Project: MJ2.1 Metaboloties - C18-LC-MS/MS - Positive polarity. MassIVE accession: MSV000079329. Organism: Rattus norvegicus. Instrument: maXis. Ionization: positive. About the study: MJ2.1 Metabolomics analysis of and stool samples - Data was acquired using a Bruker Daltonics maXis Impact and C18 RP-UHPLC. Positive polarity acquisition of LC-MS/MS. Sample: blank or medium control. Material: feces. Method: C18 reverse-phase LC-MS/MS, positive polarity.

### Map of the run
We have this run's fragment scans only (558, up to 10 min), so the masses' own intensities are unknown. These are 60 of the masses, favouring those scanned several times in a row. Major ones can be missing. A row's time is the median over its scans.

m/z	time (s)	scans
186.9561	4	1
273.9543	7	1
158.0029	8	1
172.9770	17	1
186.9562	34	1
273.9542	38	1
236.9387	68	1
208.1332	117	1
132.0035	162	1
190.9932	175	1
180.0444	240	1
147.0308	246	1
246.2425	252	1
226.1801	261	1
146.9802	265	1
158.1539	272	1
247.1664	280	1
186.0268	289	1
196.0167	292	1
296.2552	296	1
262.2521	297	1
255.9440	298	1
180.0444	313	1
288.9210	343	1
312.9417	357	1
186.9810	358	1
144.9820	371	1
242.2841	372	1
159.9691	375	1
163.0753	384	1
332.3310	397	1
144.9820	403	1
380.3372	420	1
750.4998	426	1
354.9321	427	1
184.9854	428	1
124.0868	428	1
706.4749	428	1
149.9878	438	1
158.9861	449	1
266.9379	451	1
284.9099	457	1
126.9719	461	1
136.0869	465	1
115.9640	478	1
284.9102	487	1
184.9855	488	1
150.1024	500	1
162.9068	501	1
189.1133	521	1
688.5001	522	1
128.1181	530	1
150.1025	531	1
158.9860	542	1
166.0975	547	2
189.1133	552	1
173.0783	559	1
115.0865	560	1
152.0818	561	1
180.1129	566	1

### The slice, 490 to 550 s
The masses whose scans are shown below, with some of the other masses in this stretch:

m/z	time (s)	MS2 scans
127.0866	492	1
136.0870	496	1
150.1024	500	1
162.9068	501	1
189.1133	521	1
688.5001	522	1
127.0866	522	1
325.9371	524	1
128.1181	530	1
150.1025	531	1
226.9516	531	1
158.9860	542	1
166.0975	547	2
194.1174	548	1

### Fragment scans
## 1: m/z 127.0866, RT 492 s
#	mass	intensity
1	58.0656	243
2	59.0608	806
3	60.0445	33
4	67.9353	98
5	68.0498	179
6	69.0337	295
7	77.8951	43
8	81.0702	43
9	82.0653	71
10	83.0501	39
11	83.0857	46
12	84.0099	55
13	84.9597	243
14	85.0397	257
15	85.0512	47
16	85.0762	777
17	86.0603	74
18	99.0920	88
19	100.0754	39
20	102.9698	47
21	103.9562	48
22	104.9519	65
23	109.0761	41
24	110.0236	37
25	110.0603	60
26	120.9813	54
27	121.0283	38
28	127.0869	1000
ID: Ion formula C6H11N2O+; adduct and structure open.

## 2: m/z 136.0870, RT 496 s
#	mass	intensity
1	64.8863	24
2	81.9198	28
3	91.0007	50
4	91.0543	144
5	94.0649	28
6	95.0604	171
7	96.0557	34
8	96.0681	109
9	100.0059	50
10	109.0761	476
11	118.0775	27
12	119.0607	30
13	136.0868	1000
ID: Ion formula C7H10N3+; adduct and structure open.

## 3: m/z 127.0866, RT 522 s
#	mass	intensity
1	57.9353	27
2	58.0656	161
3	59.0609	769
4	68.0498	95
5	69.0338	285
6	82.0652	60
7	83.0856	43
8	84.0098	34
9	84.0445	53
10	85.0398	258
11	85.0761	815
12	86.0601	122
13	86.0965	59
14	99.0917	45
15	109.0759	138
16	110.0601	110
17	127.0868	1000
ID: Ion formula C6H11N2O+; adduct and structure open.

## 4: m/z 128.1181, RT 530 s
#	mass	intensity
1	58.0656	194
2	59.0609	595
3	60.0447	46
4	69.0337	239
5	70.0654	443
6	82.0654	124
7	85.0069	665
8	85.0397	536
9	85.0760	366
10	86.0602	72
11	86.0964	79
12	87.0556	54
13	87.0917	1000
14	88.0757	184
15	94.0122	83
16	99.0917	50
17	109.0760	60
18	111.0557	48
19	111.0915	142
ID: Ion formula C6H14N3+; adduct and structure open.

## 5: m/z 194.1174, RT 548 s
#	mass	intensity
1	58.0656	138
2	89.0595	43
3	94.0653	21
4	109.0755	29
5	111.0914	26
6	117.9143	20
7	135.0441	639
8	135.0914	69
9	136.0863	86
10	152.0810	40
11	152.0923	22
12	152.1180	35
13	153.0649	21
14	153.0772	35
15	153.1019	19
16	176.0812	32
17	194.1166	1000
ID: Ion formula C11H16NO2+; adduct and structure open.
Ranked candidates for C11H16NO2 [M]+:
- (4-carboxyphenyl)methyl-trimethylazanium, C[N+](C)(C)Cc1ccc(C(=O)O)cc1 0.41
- not listed 0.59

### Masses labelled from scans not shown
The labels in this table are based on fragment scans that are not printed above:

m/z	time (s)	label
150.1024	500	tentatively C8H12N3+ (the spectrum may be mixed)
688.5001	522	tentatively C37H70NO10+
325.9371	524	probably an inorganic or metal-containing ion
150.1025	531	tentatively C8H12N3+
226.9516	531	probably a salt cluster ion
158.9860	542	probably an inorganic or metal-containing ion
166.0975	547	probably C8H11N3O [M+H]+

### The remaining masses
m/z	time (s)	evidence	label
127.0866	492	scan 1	C6H11N2O+
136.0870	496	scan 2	C7H10N3+
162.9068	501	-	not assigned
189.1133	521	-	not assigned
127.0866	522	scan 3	C6H11N2O+
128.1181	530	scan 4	C6H14N3+
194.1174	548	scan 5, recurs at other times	C11H16NO2+ (perhaps background, or a peak's tail)